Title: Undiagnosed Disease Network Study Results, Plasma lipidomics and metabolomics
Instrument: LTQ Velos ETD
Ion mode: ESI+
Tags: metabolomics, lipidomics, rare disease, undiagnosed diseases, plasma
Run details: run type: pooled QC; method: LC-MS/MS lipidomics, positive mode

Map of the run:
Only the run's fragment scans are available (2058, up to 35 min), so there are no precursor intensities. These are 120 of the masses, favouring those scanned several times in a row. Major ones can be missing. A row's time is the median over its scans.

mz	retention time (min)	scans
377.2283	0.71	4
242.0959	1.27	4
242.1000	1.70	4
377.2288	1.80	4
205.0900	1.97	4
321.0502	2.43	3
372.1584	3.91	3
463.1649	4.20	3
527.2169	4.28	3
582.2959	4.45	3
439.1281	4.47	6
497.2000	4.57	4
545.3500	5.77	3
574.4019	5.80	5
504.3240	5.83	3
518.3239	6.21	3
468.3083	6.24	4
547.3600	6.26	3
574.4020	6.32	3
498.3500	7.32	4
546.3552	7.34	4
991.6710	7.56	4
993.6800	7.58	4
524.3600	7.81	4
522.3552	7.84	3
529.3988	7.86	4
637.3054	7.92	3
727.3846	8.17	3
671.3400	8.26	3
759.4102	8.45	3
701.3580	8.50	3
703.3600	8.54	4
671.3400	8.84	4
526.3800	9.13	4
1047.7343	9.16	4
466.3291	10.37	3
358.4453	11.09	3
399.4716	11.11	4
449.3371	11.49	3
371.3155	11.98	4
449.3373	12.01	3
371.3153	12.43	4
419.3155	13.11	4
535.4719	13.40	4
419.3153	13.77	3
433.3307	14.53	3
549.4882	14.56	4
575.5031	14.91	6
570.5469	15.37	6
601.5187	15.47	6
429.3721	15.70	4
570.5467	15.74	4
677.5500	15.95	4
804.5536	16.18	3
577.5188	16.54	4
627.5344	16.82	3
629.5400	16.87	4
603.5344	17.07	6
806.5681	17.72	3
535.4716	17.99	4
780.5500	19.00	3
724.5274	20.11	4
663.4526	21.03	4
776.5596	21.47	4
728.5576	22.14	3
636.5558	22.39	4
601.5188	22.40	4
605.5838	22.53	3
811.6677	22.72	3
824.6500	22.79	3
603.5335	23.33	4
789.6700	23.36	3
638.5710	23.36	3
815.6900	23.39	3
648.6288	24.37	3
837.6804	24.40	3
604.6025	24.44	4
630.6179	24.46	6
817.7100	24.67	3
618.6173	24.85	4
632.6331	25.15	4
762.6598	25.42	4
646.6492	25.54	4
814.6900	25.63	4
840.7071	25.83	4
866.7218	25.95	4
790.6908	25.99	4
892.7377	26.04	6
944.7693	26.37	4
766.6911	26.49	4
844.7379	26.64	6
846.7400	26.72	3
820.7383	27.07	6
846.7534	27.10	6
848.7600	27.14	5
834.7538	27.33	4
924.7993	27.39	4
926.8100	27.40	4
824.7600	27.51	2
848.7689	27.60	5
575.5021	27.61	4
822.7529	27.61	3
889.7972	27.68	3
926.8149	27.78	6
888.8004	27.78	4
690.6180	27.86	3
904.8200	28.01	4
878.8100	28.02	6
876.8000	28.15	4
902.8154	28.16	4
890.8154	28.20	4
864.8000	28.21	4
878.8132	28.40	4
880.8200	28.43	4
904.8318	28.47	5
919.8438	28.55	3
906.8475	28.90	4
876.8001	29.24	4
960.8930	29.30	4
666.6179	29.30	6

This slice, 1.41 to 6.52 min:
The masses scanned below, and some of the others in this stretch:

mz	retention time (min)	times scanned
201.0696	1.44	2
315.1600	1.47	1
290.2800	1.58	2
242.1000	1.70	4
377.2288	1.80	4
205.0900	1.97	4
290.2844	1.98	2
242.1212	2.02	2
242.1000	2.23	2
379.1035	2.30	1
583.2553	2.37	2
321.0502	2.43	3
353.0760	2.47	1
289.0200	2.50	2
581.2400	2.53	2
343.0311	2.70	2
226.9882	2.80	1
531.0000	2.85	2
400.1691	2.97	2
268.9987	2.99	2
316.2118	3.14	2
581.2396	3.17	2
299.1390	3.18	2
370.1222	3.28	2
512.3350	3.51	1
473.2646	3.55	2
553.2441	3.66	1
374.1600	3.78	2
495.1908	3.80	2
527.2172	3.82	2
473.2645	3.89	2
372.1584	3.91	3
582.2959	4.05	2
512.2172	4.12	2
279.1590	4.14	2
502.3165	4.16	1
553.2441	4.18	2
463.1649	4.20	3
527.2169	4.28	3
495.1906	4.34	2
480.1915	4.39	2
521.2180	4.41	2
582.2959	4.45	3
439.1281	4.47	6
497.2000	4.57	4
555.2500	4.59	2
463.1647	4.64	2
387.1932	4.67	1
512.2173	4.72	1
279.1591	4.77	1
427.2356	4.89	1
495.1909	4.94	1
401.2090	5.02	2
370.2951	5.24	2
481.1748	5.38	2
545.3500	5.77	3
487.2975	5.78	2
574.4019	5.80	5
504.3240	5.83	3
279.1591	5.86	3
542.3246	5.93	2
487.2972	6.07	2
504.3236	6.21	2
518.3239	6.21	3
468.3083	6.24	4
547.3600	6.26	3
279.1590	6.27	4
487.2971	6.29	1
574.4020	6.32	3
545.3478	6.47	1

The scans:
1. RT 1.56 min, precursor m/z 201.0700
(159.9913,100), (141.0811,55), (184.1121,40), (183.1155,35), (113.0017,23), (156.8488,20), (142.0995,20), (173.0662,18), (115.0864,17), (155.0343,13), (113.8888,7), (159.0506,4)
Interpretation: Small ions: 115.0864 C5H11N2O+.

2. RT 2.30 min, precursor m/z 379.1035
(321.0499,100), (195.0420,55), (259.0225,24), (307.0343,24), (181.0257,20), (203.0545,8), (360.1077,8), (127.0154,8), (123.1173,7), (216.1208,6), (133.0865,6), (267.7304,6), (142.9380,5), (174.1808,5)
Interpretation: Small ions: 133.0865 C6H13O3+, 123.1173 C9H15+.

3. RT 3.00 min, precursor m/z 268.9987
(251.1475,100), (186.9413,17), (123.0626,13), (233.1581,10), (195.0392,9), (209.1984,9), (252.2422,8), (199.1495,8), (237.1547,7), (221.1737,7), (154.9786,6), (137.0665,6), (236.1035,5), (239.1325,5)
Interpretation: Reads as salt cluster ion (C6H9O6Na4+). A better scan would help confirm this.

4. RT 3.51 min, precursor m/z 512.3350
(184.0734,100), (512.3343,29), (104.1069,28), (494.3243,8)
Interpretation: Tentatively the lipid LPC 16:0;O (C24H50NO8P, [M+H]+).
Peaks: 104.1069 C5H14NO+; 184.0734 C5H15NO4P+; 494.3243 C24H49NO7P+ loss of H2O; 512.3343 precursor

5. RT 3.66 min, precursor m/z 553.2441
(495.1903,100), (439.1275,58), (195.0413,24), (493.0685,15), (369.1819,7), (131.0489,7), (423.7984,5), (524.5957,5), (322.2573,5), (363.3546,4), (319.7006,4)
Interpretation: Best ion formula, uncertain: C30H32F3N4O3+. A better scan would help confirm this.
Candidates for C30H31F3N4O3 [M+H]+, with the chance of each: DDR1-IN-1, CCN1CCN(Cc2ccc(C(=O)Nc3ccc(C)c(Oc4ccc5c(c4)CC(=O)N5)c3)cc2C(F)(F)F)CC1 0.31; other 0.69
Peaks: 131.0489 C9H7O+; 195.0413 C11H6F3+; 369.1819 C24H24F3+ loss of C6H8N4O3; 439.1275 C24H18F3N2O3+ loss of C6H14N2; 495.1903 C28H26F3N2O3+ loss of C2H6N2

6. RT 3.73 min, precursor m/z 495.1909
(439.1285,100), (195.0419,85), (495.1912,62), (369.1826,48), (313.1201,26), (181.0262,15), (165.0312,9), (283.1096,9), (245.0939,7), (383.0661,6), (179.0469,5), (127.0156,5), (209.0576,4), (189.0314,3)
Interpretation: Precursor loses C4H8 to 439.1285. Formula candidates: C21H37O9P2+ 0.59. The first would be C21H36O9P2 as [M+H]+. If C21H37O9P2+: assigned product ions: 439.1285 C17H29O9P2+, 383.0661 C13H21O9P2+, 369.1826 C19H30O5P+, 313.1201 C15H22O5P+, 283.1096 C14H20O4P+, 245.0939 C11H18O4P+, 195.0419 C6H12O5P+, 181.0262 C5H10O5P+, 179.0469 C6H12O4P+, 165.0312 C5H10O4P+, 127.0156 C2H8O4P+.

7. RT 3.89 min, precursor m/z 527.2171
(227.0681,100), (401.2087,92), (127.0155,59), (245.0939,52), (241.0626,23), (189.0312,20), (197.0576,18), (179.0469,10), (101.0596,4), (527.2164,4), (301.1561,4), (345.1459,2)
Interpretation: C22H41O10P2+; most likely C22H40O10P2 as [M+H]+. No structure assigned.
Candidates for C22H40O10P2 [M+H]+, with the chance of each: COP(=O)(OC)OCC(CO)(CO)COP(=O)(OC)Oc1ccc(C(C)(C)C)cc1C(C)(C)C (in silico) 0.14; other 0.86
Peaks: 101.0596 C5H9O2+; 127.0155 C2H8O4P+; 179.0469 C6H12O4P+; 189.0312 C7H10O4P+; 197.0576 C6H14O5P+; 227.0681 C7H16O6P+; 241.0626 C11H14O4P+; 245.0939 C11H18O4P+; 401.2087 C20H34O6P+ loss of C2H7O4P; 527.2164 precursor

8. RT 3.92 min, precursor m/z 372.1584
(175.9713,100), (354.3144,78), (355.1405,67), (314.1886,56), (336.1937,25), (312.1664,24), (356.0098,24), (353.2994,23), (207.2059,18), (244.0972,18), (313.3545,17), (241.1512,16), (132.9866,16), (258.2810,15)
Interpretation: The ion is C19H23ClN5O+. A better scan would help confirm this. Some main peaks are unassigned, so the spectrum may be mixed.

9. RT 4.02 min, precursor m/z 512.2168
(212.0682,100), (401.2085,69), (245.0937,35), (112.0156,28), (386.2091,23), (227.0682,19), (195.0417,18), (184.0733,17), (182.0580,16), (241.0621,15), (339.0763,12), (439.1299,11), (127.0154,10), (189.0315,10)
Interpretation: Formula candidates: C21H40NO9P2+ 0.80. If C21H40NO9P2+: fragments: 401.2085 C20H34O6P+, 386.2091 C19H33NO5P+, 339.0763 C12H21O7P2+, 245.0937 C11H18O4P+, 241.0621 C11H14O4P+, 227.0682 C7H16O6P+, 212.0682 C6H15NO5P+, 195.0417 C6H12O5P+, 189.0315 C7H10O4P+, 184.0733 C5H15NO4P+, 182.0580 C5H13NO4P+, 127.0154 C2H8O4P+.

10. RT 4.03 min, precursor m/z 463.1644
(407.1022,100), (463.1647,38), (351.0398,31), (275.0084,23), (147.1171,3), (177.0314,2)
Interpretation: Precursor loses C4H8 to 407.1022. Formula candidates: C21H27N4O6S+ 0.69. The first would be C21H26N4O6S as [M+H]+. If C21H27N4O6S+: peaks explained: 407.1022 C17H19N4O6S+, 351.0398 C13H11N4O6S+, 275.0084 C7H7N4O6S+.

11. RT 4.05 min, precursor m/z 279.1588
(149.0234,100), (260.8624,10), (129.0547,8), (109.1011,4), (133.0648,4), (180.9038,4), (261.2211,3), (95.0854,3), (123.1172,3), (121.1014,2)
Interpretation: [M+H]+ of C16H22O4; a weak lead is Dibutyl phthalate, CCCCOC(=O)c1ccccc1C(=O)OCCCC or something close to it. Class: Benzene and substituted derivatives.
Peaks: 109.1011 C8H13+ loss of C8H10O4; 129.0547 C6H9O3+ loss of C10H14O; 133.0648 C9H9O+ loss of C7H14O3; 149.0234 C8H5O3+ loss of C8H18O

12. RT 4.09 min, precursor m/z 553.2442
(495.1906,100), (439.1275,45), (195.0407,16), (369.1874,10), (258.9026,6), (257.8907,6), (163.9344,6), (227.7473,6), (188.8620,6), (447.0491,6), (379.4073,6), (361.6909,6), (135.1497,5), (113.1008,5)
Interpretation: Best ion formula, uncertain: C32H33N4O5+. This ion alone may not settle the call.
Peaks: 195.0407 C8H7N2O4+; 439.1275 C26H19N2O5+ loss of C6H14N2; 495.1906 C30H27N2O5+ loss of C2H6N2

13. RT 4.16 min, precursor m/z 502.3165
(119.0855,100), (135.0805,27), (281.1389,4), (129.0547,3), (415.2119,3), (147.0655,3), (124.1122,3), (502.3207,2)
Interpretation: Formula candidates: C29H44NO6+ 0.87. If C29H44NO6+: peaks explained: 135.0805 C9H11O+, 119.0855 C9H11+.

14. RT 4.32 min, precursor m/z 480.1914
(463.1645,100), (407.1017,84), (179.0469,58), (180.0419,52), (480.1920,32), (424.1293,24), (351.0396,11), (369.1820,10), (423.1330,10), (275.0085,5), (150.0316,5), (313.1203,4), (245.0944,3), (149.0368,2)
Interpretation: Precursor loses NH3 to 463.1645, C4H8 to 424.1293.

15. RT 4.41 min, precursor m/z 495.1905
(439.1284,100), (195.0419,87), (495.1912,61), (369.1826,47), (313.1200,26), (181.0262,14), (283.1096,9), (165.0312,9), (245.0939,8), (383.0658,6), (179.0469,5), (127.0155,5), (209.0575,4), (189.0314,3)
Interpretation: Precursor loses C4H8 to 439.1284. Formula candidates: C21H37O9P2+ 0.85. The first would be C21H36O9P2 as [M+H]+. If C21H37O9P2+: fragments: 439.1284 C17H29O9P2+, 383.0658 C13H21O9P2+, 369.1826 C19H30O5P+, 313.1200 C15H22O5P+, 283.1096 C14H20O4P+, 245.0939 C11H18O4P+, 195.0419 C6H12O5P+, 181.0262 C5H10O5P+, 179.0469 C6H12O4P+, 165.0312 C5H10O4P+, 127.0155 C2H8O4P+.

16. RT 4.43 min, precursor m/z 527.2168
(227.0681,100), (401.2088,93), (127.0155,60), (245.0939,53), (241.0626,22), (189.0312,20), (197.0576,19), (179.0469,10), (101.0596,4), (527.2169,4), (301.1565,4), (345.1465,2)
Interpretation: C22H41O10P2+; most likely C22H40O10P2 as [M+H]+. No structure assigned.
Candidates for C22H40O10P2 [M+H]+, with the chance of each: COP(=O)(OC)OCC(CO)(CO)COP(=O)(OC)Oc1ccc(C(C)(C)C)cc1C(C)(C)C (in silico) 0.14; other 0.86
Peaks: 101.0596 C5H9O2+; 127.0155 C2H8O4P+; 179.0469 C6H12O4P+; 189.0312 C7H10O4P+; 197.0576 C6H14O5P+; 227.0681 C7H16O6P+; 241.0626 C11H14O4P+; 245.0939 C11H18O4P+; 401.2088 C20H34O6P+ loss of C2H7O4P; 527.2169 precursor

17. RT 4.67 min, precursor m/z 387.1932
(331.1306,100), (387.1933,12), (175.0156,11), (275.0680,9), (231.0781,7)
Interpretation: Precursor loses C4H8 to 331.1306. Formula candidates: C19H32O6P+ 0.22.

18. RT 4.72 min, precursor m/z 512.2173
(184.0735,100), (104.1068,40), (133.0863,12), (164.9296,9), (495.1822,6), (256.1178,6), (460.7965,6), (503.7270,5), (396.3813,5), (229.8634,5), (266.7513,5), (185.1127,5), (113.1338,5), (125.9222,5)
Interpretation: Small ions: 133.0863 C6H13O3+, 104.1068 C5H14NO+. Often a marker: 104.1068 (choline); isomers are possible. Formula candidates: C30H30N3O5+ 0.12.

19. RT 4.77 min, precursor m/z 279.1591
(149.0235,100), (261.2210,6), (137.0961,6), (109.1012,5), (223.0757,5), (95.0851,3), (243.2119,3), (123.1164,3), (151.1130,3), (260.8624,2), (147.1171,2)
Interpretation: C16H23O4+; most likely C16H22O4 as [M+H]+. No structure assigned. Class: Benzene and substituted derivatives.
Peaks: 109.1012 C8H13+ loss of C8H10O4; 137.0961 C9H13O+ loss of C7H10O3; 149.0235 C8H5O3+ loss of C8H18O

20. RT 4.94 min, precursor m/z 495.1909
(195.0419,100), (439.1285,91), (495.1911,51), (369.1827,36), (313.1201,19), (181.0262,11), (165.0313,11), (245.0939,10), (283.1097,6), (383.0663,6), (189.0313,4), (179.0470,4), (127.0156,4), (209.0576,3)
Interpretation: Precursor loses C4H8 to 439.1285. Formula candidates: C21H37O9P2+ 0.59. The first would be C21H36O9P2 as [M+H]+. If C21H37O9P2+: peaks explained: 439.1285 C17H29O9P2+, 383.0663 C13H21O9P2+, 369.1827 C19H30O5P+, 313.1201 C15H22O5P+, 283.1097 C14H20O4P+, 245.0939 C11H18O4P+, 195.0419 C6H12O5P+, 181.0262 C5H10O5P+, 165.0313 C5H10O4P+.

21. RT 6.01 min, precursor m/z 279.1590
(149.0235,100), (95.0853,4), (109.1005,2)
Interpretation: [M+H]+ of C16H22O4; a weak lead is Dibutyl phthalate, CCCCOC(=O)c1ccccc1C(=O)OCCCC or something close to it. Class: Benzene and substituted derivatives.
Peaks: 149.0235 C8H5O3+ loss of C8H18O

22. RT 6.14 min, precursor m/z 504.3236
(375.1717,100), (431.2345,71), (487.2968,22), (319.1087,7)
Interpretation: Best ion formula, uncertain: C29H47NO4P+.
Candidates for C29H43O4P [M+NH4]+, with the chance of each: CC(C)(C)c1cc2c(c(C(C)(C)C)c1)OP(=O)(O)Oc1c(cc(C(C)(C)C)cc1C(C)(C)C)C2 0.47; other 0.53
Peaks: 319.1087 C17H20O4P+ loss of C12H27N; 375.1717 C21H28O4P+ loss of C8H19N; 431.2345 C25H36O4P+ loss of C4H11N; 487.2968 C29H44O4P+ loss of NH3

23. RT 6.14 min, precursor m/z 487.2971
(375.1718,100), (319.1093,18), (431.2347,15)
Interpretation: Tentatively CC(C)(C)c1cc2c(c(C(C)(C)C)c1)OP(=O)(O)Oc1c(cc(C(C)(C)C)cc1C(C)(C)C)C2 (C29H43O4P, [M+H]+). Class: Organic phosphoric acids and derivatives.
Candidates for C29H43O4P [M+H]+, with the chance of each: CC(C)(C)c1cc2c(c(C(C)(C)C)c1)OP(=O)(O)Oc1c(cc(C(C)(C)C)cc1C(C)(C)C)C2 0.54; CC(C)(C)c1ccc2c(C(C)(C)C)c1Cc1c(C(C)(C)C)ccc(c1C(C)(C)C)OP(=O)(O)O2 0.04; COP1(=O)Oc2c(cc(C(C)(C)C)cc2C(C)(C)C)-c2cc(C(C)(C)C)cc(C(C)(C)C)c2O1 0.04; CC(C)(C)c1cc2c(c(C(C)(C)C)c1)Cc1c(cc(C(C)(C)C)cc1C(C)(C)C)OP(=O)(O)O2 0.04; other 0.34
Peaks: 319.1093 C17H20O4P+ loss of C12H24; 375.1718 C21H28O4P+ loss of C8H16; 431.2347 C25H36O4P+ loss of C4H8

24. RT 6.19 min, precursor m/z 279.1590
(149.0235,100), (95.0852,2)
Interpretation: [M+H]+ of C16H22O4; a weak lead is Dibutyl phthalate, CCCCOC(=O)c1ccccc1C(=O)OCCCC or something close to it. Class: Benzene and substituted derivatives.
Peaks: 149.0235 C8H5O3+ loss of C8H18O

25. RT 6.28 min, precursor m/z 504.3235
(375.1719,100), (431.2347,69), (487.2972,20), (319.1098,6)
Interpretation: Best ion formula, uncertain: C29H47NO4P+.
Candidates for C29H43O4P [M+NH4]+, with the chance of each: CC(C)(C)c1cc2c(c(C(C)(C)C)c1)OP(=O)(O)Oc1c(cc(C(C)(C)C)cc1C(C)(C)C)C2 0.47; other 0.53
Peaks: 319.1098 C17H20O4P+ loss of C12H27N; 375.1719 C21H28O4P+ loss of C8H19N; 431.2347 C25H36O4P+ loss of C4H11N; 487.2972 C29H44O4P+ loss of NH3

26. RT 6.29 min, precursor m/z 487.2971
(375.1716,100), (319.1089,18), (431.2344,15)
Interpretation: Tentatively CC(C)(C)c1cc2c(c(C(C)(C)C)c1)OP(=O)(O)Oc1c(cc(C(C)(C)C)cc1C(C)(C)C)C2 (C29H43O4P, [M+H]+). Class: Organic phosphoric acids and derivatives.
Candidates for C29H43O4P [M+H]+, with the chance of each: CC(C)(C)c1cc2c(c(C(C)(C)C)c1)OP(=O)(O)Oc1c(cc(C(C)(C)C)cc1C(C)(C)C)C2 0.53; CC(C)(C)c1ccc2c(C(C)(C)C)c1Cc1c(C(C)(C)C)ccc(c1C(C)(C)C)OP(=O)(O)O2 0.04; COP1(=O)Oc2c(cc(C(C)(C)C)cc2C(C)(C)C)-c2cc(C(C)(C)C)cc(C(C)(C)C)c2O1 0.04; CC(C)(C)c1cc2c(c(C(C)(C)C)c1)Cc1c(cc(C(C)(C)C)cc1C(C)(C)C)OP(=O)(O)O2 0.04; other 0.35
Peaks: 319.1089 C17H20O4P+ loss of C12H24; 375.1716 C21H28O4P+ loss of C8H16; 431.2344 C25H36O4P+ loss of C4H8

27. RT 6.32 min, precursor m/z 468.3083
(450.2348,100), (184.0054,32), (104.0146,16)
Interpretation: The ion is C22H47NO7P+. A better scan would help confirm this. Some main peaks are unassigned, so the spectrum may be mixed.

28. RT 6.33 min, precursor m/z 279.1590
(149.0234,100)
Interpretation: [M+H]+ of C16H22O4; a weak lead is Dibutyl phthalate, CCCCOC(=O)c1ccccc1C(=O)OCCCC or something close to it. Class: Benzene and substituted derivatives.
Peaks: 149.0234 C8H5O3+ loss of C8H18O

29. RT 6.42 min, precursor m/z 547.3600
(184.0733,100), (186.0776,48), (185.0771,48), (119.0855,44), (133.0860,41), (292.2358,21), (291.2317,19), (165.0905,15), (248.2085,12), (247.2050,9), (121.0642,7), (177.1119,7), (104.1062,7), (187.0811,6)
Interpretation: Small ions: 133.0860 C6H13O3+, 119.0855 C9H11+. Often a marker: 133.0860 (polyethylene glycol unit); isomers are possible.

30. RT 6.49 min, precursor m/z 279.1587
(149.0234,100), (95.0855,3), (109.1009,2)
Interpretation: [M+H]+ of C16H22O4; a weak lead is Dibutyl phthalate, CCCCOC(=O)c1ccccc1C(=O)OCCCC or something close to it. Class: Benzene and substituted derivatives.
Peaks: 149.0234 C8H5O3+ loss of C8H18O

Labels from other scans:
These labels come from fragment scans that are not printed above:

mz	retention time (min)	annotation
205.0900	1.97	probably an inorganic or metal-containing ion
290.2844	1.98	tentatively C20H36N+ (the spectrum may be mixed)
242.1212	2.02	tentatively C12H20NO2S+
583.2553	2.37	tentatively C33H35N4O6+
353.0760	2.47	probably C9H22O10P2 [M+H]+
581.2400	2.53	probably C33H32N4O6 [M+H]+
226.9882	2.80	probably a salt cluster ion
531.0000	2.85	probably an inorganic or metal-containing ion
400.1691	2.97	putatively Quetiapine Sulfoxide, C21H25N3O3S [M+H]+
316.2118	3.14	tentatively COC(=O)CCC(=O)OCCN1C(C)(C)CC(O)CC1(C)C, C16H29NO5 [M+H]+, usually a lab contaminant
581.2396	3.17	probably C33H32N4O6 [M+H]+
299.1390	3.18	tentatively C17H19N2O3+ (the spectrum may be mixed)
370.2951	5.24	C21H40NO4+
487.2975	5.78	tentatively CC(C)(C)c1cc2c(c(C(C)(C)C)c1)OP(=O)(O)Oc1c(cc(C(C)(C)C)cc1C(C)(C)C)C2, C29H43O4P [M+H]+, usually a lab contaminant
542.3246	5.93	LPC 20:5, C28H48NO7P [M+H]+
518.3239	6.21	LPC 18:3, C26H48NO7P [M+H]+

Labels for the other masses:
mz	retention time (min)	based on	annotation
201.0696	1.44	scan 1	not assigned
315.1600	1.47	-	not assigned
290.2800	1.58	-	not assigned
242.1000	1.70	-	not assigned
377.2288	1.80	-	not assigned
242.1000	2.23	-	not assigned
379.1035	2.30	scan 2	not assigned
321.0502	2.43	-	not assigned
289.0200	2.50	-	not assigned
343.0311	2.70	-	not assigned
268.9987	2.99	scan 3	probably a salt cluster ion
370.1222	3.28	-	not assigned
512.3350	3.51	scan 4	tentatively LPC 16:0;O, C24H50NO8P [M+H]+
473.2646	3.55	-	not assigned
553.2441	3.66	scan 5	tentatively C30H32F3N4O3+
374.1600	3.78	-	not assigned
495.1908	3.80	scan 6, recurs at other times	not assigned (perhaps background, or a peak's tail)
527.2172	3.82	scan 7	probably C22H40O10P2 [M+H]+
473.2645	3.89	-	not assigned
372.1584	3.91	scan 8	probably C19H23ClN5O+ (the spectrum may be mixed)
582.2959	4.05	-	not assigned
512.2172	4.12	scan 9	not assigned
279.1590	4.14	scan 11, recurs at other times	tentatively Dibutyl phthalate or an isomer, C16H22O4 [M+H]+, usually a lab contaminant (perhaps background, or a peak's tail)
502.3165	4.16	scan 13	not assigned
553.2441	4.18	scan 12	tentatively C32H33N4O5+
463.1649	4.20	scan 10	not assigned
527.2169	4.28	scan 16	probably C22H40O10P2 [M+H]+
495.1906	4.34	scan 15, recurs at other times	not assigned (perhaps background, or a peak's tail)
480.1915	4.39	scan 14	not assigned
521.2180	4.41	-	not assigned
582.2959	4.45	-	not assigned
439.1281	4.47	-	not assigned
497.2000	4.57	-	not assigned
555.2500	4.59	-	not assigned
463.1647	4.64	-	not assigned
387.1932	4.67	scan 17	not assigned
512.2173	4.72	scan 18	not assigned
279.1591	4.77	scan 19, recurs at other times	probably C16H22O4 [M+H]+ (perhaps background, or a peak's tail)
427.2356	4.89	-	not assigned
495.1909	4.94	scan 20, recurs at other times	not assigned (perhaps background, or a peak's tail)
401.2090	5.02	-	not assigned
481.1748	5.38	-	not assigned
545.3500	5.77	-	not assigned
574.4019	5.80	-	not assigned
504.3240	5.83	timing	probably [M+NH4]+ of the molecule that gives 487.2975 (C29H43O4P), usually a lab contaminant
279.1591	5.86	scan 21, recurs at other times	tentatively Dibutyl phthalate or an isomer, C16H22O4 [M+H]+, usually a lab contaminant (perhaps background, or a peak's tail)
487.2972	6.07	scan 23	tentatively CC(C)(C)c1cc2c(c(C(C)(C)C)c1)OP(=O)(O)Oc1c(cc(C(C)(C)C)cc1C(C)(C)C)C2, C29H43O4P [M+H]+, usually a lab contaminant
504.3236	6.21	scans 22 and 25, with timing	probably [M+NH4]+ of the molecule that gives 487.2971 (C29H43O4P), usually a lab contaminant
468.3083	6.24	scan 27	probably C22H47NO7P+ (the spectrum may be mixed)
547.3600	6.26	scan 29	not assigned
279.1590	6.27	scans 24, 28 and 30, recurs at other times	tentatively Dibutyl phthalate or an isomer, C16H22O4 [M+H]+, usually a lab contaminant (perhaps background, or a peak's tail)
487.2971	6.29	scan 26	tentatively CC(C)(C)c1cc2c(c(C(C)(C)C)c1)OP(=O)(O)Oc1c(cc(C(C)(C)C)cc1C(C)(C)C)C2, C29H43O4P [M+H]+, usually a lab contaminant
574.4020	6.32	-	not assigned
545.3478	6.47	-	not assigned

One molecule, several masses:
- At 5.78 min, 2 masses probably come from one molecule, tentatively CC(C)(C)c1cc2c(c(C(C)(C)C)c1)OP(=O)(O)Oc1c(cc(C(C)(C)C)cc1C(C)(C)C)C2 (C29H43O4P), usually a lab contaminant: 487.2975 [M+H]+ and 504.3240 [M+NH4]+.
- At 6.29 min, 2 masses probably come from one molecule, tentatively CC(C)(C)c1cc2c(c(C(C)(C)C)c1)OP(=O)(O)Oc1c(cc(C(C)(C)C)cc1C(C)(C)C)C2 (C29H43O4P), usually a lab contaminant: 487.2971 [M+H]+ and 504.3236 [M+NH4]+.